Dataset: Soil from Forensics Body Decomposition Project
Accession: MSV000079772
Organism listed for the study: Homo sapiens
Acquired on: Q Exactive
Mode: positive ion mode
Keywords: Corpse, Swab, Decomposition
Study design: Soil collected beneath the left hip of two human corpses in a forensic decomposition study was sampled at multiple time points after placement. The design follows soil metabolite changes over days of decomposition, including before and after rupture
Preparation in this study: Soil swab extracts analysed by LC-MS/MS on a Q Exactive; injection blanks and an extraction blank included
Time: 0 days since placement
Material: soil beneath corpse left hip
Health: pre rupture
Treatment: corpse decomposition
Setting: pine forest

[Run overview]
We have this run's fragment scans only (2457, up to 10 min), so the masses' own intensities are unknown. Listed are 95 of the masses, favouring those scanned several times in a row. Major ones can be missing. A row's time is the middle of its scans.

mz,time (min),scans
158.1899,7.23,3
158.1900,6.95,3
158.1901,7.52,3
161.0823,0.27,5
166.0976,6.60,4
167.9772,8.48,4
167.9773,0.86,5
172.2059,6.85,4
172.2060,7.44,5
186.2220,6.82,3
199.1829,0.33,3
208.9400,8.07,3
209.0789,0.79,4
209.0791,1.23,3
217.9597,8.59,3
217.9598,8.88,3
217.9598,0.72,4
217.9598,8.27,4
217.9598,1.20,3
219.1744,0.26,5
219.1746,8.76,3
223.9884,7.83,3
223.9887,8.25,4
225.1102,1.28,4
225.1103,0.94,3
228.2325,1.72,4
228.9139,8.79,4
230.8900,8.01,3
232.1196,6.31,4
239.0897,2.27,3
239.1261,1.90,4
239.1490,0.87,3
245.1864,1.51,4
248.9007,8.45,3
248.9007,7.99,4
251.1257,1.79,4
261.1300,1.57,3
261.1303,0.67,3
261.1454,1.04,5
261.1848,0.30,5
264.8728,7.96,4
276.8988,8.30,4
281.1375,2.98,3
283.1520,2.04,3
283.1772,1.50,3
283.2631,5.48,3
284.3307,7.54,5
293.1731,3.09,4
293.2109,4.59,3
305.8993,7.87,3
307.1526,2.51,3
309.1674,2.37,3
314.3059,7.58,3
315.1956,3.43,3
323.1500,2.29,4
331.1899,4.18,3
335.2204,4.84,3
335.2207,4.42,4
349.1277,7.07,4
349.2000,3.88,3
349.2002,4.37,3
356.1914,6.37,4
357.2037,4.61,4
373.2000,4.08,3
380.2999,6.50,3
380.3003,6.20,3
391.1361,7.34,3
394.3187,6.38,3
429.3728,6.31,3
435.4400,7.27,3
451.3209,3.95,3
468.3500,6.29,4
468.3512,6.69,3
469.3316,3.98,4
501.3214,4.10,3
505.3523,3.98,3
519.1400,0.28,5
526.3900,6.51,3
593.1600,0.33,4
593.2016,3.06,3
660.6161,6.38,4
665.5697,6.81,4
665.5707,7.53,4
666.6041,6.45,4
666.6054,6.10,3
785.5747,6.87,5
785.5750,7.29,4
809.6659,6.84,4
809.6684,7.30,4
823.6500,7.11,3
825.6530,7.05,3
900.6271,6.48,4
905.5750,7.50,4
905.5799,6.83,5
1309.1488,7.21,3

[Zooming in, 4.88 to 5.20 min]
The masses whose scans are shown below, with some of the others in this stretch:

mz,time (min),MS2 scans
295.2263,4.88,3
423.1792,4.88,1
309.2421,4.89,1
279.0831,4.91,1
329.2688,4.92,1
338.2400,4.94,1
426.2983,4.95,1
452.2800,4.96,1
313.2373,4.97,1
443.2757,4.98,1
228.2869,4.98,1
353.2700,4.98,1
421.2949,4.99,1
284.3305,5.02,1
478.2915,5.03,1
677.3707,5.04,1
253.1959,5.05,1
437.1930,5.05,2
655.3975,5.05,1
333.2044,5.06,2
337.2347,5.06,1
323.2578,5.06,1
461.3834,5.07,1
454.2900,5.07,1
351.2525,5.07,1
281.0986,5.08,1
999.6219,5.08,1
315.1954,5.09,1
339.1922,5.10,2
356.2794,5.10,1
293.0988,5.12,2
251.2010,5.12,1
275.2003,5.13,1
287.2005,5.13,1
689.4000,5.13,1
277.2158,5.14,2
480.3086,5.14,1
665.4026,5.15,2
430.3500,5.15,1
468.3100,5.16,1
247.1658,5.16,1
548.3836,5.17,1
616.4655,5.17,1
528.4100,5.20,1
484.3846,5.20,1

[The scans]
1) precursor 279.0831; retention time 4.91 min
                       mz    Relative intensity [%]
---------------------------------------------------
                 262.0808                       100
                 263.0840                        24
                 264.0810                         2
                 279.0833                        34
C12H16NaO6+; most likely C12H16O6 as [M+Na]+. No structure assigned.

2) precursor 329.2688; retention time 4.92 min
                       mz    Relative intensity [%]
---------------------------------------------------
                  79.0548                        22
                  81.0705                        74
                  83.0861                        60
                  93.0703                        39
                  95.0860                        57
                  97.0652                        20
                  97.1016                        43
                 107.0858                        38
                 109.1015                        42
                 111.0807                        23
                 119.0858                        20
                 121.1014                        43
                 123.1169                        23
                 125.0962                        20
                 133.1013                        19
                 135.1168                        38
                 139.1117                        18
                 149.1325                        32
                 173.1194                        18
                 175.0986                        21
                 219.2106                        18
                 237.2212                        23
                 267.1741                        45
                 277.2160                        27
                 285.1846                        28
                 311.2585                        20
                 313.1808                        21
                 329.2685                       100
Fragment formulas: 97.1016 C7H13+, 95.0860 C7H11+, 83.0861 C6H11+, 81.0705 C6H9+. C19H37O4+; most likely C19H36O4 as [M+H]+. No structure assigned. Likely class: Glycerolipids.

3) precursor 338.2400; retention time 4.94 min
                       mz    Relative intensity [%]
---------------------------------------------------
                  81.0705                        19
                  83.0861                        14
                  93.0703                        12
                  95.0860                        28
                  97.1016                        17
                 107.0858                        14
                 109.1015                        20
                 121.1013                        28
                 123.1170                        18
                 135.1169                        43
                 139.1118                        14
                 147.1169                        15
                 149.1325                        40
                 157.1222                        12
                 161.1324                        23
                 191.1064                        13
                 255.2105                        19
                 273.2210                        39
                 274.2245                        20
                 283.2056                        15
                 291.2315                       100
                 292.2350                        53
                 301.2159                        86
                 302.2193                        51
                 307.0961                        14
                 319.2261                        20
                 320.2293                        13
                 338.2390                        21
Mass differences fit H2O to 320.2293, 2 H2O to 302.2193, CH2O2 to 292.2350, CH2O2 + H2O to 274.2245. Fragments with one fitting formula: 135.1169 C10H15+, 123.1170 C9H15+, 109.1015 C8H13+, 95.0860 C7H11+, 81.0705 C6H9+. No formula scored well. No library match.

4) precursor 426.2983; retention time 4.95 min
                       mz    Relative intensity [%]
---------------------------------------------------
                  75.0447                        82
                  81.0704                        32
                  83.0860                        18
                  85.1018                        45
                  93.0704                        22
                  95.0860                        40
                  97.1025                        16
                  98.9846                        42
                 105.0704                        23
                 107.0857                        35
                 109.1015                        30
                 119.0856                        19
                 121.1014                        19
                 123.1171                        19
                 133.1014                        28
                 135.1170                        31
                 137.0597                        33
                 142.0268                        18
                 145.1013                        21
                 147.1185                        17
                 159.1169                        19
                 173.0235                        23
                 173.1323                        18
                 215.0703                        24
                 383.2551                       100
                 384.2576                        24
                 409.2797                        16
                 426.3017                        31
Assigned ions: 383.2551 C18H40O6P+, 85.1018 C6H13+, 75.0447 C3H7O2+. Probably LPE O-15:0, C20H44NO6P, as [M+H]+.

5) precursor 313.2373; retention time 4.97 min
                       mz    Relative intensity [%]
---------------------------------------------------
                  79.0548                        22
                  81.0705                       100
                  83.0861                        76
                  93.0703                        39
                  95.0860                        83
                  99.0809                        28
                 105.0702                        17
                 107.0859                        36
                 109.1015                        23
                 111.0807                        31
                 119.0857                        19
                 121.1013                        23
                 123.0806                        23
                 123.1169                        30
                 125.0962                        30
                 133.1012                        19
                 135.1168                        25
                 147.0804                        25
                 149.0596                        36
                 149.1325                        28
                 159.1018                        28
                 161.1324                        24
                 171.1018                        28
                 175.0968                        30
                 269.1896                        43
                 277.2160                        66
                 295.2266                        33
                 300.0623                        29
Assigned ions: 95.0860 C7H11+, 81.0705 C6H9+. The ion is C18H33O4+.

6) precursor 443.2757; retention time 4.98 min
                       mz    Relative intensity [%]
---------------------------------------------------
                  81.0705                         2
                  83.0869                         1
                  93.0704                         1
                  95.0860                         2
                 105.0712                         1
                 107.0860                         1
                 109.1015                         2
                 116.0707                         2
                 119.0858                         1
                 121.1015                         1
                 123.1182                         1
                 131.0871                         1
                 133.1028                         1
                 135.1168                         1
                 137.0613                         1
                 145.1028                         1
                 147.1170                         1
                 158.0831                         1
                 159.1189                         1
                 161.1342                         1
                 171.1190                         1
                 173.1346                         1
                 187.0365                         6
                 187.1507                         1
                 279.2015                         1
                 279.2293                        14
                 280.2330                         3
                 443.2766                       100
Fragment formulas: 279.2293 C16H32NaO2+, 187.0365 C9H8NaO3+. C25H40NaO5+; most likely C25H40O5 as [M+Na]+. No structure assigned.

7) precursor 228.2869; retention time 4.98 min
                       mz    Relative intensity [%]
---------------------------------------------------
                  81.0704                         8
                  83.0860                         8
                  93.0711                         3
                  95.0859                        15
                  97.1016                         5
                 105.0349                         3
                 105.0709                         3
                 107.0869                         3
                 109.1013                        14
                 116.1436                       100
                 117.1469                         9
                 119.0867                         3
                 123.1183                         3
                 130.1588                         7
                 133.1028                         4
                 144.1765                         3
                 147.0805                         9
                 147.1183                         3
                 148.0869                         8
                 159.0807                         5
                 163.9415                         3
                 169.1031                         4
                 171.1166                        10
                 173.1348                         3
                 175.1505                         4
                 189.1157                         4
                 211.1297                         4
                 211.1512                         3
No formula scored well. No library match.

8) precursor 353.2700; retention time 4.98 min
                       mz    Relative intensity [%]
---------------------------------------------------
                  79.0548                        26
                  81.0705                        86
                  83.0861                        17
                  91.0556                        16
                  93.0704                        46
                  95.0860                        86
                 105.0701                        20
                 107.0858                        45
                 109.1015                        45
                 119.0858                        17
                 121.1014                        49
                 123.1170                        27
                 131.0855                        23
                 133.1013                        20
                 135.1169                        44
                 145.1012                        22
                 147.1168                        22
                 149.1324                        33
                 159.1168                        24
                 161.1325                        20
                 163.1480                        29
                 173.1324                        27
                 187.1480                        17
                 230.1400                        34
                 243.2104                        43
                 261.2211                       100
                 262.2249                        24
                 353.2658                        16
Fragment formulas: 261.2211 C18H29O+, 95.0860 C7H11+, 93.0704 C7H9+, 81.0705 C6H9+. Tentatively the lipid MG 18:3 (C21H36O4, [M+H]+).

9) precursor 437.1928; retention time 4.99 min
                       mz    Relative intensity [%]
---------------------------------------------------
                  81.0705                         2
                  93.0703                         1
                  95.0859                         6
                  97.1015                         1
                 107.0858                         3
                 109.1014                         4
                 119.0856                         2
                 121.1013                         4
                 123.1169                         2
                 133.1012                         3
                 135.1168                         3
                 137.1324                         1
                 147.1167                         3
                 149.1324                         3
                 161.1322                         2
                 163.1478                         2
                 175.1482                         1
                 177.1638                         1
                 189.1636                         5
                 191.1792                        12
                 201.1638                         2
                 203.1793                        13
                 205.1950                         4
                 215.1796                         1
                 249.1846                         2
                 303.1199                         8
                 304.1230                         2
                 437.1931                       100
Best ion formula, uncertain: C24H30NaO6+. A better scan would help confirm this.

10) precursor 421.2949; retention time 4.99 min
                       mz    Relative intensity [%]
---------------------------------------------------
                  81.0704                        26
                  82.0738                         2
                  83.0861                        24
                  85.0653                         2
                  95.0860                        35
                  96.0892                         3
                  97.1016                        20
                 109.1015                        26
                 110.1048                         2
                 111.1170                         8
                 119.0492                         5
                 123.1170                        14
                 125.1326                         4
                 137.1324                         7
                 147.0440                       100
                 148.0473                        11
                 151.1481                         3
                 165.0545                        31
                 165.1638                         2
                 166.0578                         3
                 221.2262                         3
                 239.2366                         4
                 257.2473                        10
Appears at about the same time as scan 6, and the two masses fit one molecule, C25H40O5, as [M+Na]+ there and [M+H]+ here. Fragments: 147.0440 C9H7O2+, 95.0860 C7H11+. Tentatively O=C(C=Cc1ccc(O)cc1)OC(CCCCCCO)CCCCCCCCCO or a related isomer (C25H40O5, [M+H]+).
Possible structures for C25H40O5 [M+H]+ (probability):
O=C(C=Cc1ccc(O)cc1)OC(CCCCCCO)CCCCCCCCCO: 0.32
not listed: 0.68

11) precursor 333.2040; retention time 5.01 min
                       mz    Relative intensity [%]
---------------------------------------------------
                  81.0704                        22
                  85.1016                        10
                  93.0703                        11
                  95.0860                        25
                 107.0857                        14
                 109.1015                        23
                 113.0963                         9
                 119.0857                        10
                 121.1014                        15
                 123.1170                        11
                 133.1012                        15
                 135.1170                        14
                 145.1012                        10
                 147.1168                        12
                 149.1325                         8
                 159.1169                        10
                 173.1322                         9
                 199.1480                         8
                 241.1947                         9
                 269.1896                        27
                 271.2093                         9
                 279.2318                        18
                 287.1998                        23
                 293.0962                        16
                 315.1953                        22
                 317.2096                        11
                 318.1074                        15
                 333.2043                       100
Mass differences fit H2O to 315.1953, CH2O2 to 287.1998, CH2O2 + H2O to 269.1896. Assigned ions: 287.1998 C19H27O2+, 269.1896 C19H25O+, 109.1015 C8H13+, 95.0860 C7H11+. C20H29O4+; most likely C20H28O4 as [M+H]+. No structure assigned.

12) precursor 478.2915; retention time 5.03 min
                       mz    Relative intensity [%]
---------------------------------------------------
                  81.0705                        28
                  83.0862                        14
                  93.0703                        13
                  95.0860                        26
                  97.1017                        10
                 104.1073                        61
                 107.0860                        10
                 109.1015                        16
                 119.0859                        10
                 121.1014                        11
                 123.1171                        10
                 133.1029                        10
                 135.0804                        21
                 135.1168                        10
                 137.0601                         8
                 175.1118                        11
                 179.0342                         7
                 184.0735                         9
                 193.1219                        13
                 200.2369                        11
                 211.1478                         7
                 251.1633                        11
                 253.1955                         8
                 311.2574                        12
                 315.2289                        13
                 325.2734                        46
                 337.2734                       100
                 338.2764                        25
Mass differences fit C2H8NO4P to 337.2734. Fragment formulas: 337.2734 C21H37O3+, 104.1073 C5H14NO+. Best ion formula, uncertain: C23H45NO7P+.

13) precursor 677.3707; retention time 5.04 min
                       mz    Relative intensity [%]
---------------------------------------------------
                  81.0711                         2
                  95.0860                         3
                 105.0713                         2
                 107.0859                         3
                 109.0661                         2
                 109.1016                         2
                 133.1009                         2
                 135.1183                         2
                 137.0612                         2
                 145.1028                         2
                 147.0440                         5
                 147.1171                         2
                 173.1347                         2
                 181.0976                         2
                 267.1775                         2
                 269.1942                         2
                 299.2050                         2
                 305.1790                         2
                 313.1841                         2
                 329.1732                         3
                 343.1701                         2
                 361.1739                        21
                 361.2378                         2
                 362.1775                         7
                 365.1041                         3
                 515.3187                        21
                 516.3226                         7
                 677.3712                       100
Mass differences fit C6H10O5 to 515.3187. Fragments with one fitting formula: 147.1171 C11H15+, 109.1016 C8H13+, 107.0859 C8H11+, 95.0860 C7H11+, 81.0711 C6H9+. No formula scored well. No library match.

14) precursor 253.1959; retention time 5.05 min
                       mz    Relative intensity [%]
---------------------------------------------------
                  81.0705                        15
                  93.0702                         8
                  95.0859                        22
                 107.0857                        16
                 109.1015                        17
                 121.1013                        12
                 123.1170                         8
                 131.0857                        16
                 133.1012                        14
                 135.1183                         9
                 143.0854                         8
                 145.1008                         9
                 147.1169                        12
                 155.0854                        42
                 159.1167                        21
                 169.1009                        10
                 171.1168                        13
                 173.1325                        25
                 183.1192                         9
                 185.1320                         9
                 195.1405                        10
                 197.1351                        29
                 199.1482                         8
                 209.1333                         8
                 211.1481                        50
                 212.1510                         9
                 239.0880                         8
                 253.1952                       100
Peaks explained: 211.1481 C16H19+, 155.0854 C12H11+. The ion is C19H25+.

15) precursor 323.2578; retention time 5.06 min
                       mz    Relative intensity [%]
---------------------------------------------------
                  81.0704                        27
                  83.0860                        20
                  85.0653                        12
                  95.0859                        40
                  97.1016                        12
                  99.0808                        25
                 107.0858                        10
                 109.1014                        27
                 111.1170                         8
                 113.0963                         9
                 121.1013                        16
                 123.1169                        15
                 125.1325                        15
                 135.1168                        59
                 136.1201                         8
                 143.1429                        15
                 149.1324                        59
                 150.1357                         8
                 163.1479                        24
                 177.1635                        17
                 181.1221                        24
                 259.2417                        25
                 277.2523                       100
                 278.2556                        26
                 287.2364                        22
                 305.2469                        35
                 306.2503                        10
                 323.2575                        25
Fragment formulas: 277.2523 C19H33O+, 149.1324 C11H17+, 135.1168 C10H15+, 95.0859 C7H11+. C20H35O3+; most likely C20H34O3 as [M+H]+. No structure assigned. Likely class: Prenol lipids.
Possible structures for C20H34O3 [M+H]+ (probability):
Imbricatolic Acid, C=C1CCC2C(C)(C(=O)O)CCCC2(C)C1CCC(C)CCO: 0.13
not listed: 0.87

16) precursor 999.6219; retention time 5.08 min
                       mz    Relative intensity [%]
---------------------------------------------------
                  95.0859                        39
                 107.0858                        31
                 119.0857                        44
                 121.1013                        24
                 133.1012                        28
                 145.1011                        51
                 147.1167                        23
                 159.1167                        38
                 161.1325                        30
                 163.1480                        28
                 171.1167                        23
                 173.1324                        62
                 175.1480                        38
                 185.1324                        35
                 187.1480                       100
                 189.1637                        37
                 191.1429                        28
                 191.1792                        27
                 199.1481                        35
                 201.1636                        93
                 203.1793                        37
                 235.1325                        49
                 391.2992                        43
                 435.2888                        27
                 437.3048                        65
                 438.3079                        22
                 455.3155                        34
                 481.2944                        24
Fragments with one fitting formula: 173.1324 C13H17+, 159.1167 C12H15+, 145.1011 C11H13+, 119.0857 C9H11+, 95.0859 C7H11+. No formula scored well. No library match.

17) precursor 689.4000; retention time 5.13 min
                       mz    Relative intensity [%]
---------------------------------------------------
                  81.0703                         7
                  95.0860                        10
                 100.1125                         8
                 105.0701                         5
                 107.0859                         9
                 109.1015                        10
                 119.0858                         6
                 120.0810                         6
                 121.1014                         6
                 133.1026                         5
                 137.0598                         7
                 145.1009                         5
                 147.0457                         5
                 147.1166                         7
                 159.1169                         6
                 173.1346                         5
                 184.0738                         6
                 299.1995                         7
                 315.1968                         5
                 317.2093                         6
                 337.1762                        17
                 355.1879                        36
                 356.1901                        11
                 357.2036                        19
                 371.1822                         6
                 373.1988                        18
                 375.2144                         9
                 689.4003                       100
Fragments with one fitting formula: 147.1166 C11H15+, 109.1015 C8H13+, 107.0859 C8H11+, 100.1125 C6H14N+, 95.0860 C7H11+. No formula scored well. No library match.

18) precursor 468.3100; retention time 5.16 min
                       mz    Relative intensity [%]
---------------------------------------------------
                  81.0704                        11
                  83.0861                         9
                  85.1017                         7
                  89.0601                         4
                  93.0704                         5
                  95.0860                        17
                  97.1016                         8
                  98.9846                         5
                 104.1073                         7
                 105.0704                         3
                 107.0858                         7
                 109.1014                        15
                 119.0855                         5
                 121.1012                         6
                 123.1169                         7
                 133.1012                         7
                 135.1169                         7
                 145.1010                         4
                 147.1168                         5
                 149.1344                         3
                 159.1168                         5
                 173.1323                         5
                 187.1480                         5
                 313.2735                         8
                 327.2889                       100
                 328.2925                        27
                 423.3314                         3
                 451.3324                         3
Peaks explained: 327.2889 C20H39O3+, 95.0860 C7H11+. LPE 17:0, C22H46NO7P, [M+H]+; lysophosphatidylethanolamine by its class-specific fragments.

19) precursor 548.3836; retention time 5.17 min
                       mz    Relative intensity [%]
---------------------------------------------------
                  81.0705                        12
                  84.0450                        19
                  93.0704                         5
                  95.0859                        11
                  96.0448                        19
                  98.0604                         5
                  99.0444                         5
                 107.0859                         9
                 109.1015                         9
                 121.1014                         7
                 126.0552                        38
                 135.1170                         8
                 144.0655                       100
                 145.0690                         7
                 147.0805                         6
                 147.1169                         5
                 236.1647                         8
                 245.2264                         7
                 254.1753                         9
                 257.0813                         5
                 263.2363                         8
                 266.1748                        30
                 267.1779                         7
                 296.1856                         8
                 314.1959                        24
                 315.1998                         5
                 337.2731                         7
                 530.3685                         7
Fragments: 144.0655 C6H10NO3+, 126.0552 C6H8NO2+. C28H54NO9+; most likely C28H53NO9 as [M+H]+. No structure assigned.

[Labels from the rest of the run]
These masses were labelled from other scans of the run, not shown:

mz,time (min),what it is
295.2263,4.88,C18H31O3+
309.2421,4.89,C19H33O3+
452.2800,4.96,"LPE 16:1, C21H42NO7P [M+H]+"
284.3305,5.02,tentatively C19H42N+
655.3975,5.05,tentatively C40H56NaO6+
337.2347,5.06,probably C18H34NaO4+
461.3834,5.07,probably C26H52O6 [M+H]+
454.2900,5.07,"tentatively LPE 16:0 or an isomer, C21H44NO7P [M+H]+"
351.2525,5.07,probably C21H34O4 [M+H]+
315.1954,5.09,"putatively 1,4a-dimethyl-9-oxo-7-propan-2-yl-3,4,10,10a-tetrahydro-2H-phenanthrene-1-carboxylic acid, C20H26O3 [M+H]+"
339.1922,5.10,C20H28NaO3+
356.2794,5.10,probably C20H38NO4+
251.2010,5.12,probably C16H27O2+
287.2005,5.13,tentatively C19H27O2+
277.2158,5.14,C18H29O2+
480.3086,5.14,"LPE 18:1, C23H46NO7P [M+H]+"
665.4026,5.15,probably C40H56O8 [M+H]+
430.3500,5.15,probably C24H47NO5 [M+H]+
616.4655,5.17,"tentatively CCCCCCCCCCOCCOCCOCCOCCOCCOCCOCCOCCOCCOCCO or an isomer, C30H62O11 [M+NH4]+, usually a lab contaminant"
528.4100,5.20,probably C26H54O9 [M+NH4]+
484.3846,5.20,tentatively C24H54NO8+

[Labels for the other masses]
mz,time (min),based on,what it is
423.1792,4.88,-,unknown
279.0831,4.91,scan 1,probably C12H16O6 [M+Na]+
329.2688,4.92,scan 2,probably C19H36O4 [M+H]+
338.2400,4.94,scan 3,unknown
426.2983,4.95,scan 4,"likely LPE O-15:0, C20H44NO6P [M+H]+"
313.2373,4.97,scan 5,C18H33O4+
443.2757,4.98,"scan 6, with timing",probably [M+Na]+ of the molecule that gives 421.2949 (tentatively O=C(C=Cc1ccc(O)cc1)OC(CCCCCCO)CCCCCCCCCO or an isomer)
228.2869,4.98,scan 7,unknown
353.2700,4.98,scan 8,"tentatively MG 18:3, C21H36O4 [M+H]+"
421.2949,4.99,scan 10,"tentatively O=C(C=Cc1ccc(O)cc1)OC(CCCCCCO)CCCCCCCCCO or an isomer, C25H40O5 [M+H]+"
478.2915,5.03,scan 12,tentatively C23H45NO7P+
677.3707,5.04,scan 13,unknown
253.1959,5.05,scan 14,C19H25+
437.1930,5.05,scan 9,tentatively C24H30NaO6+
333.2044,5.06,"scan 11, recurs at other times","probably C20H28O4 [M+H]+ (perhaps background, or a peak's tail)"
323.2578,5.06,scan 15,probably C20H34O3 [M+H]+
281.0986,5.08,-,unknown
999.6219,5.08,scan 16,unknown
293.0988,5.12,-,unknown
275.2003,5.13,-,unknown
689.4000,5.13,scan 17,unknown
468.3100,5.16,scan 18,"LPE 17:0, C22H46NO7P [M+H]+"
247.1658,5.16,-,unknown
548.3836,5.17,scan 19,probably C28H53NO9 [M+H]+

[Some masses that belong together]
- At 4.99 min, 2 masses probably come from one molecule, tentatively O=C(C=Cc1ccc(O)cc1)OC(CCCCCCO)CCCCCCCCCO or an isomer (C25H40O5): 421.2949 [M+H]+ and 443.2757 [M+Na]+.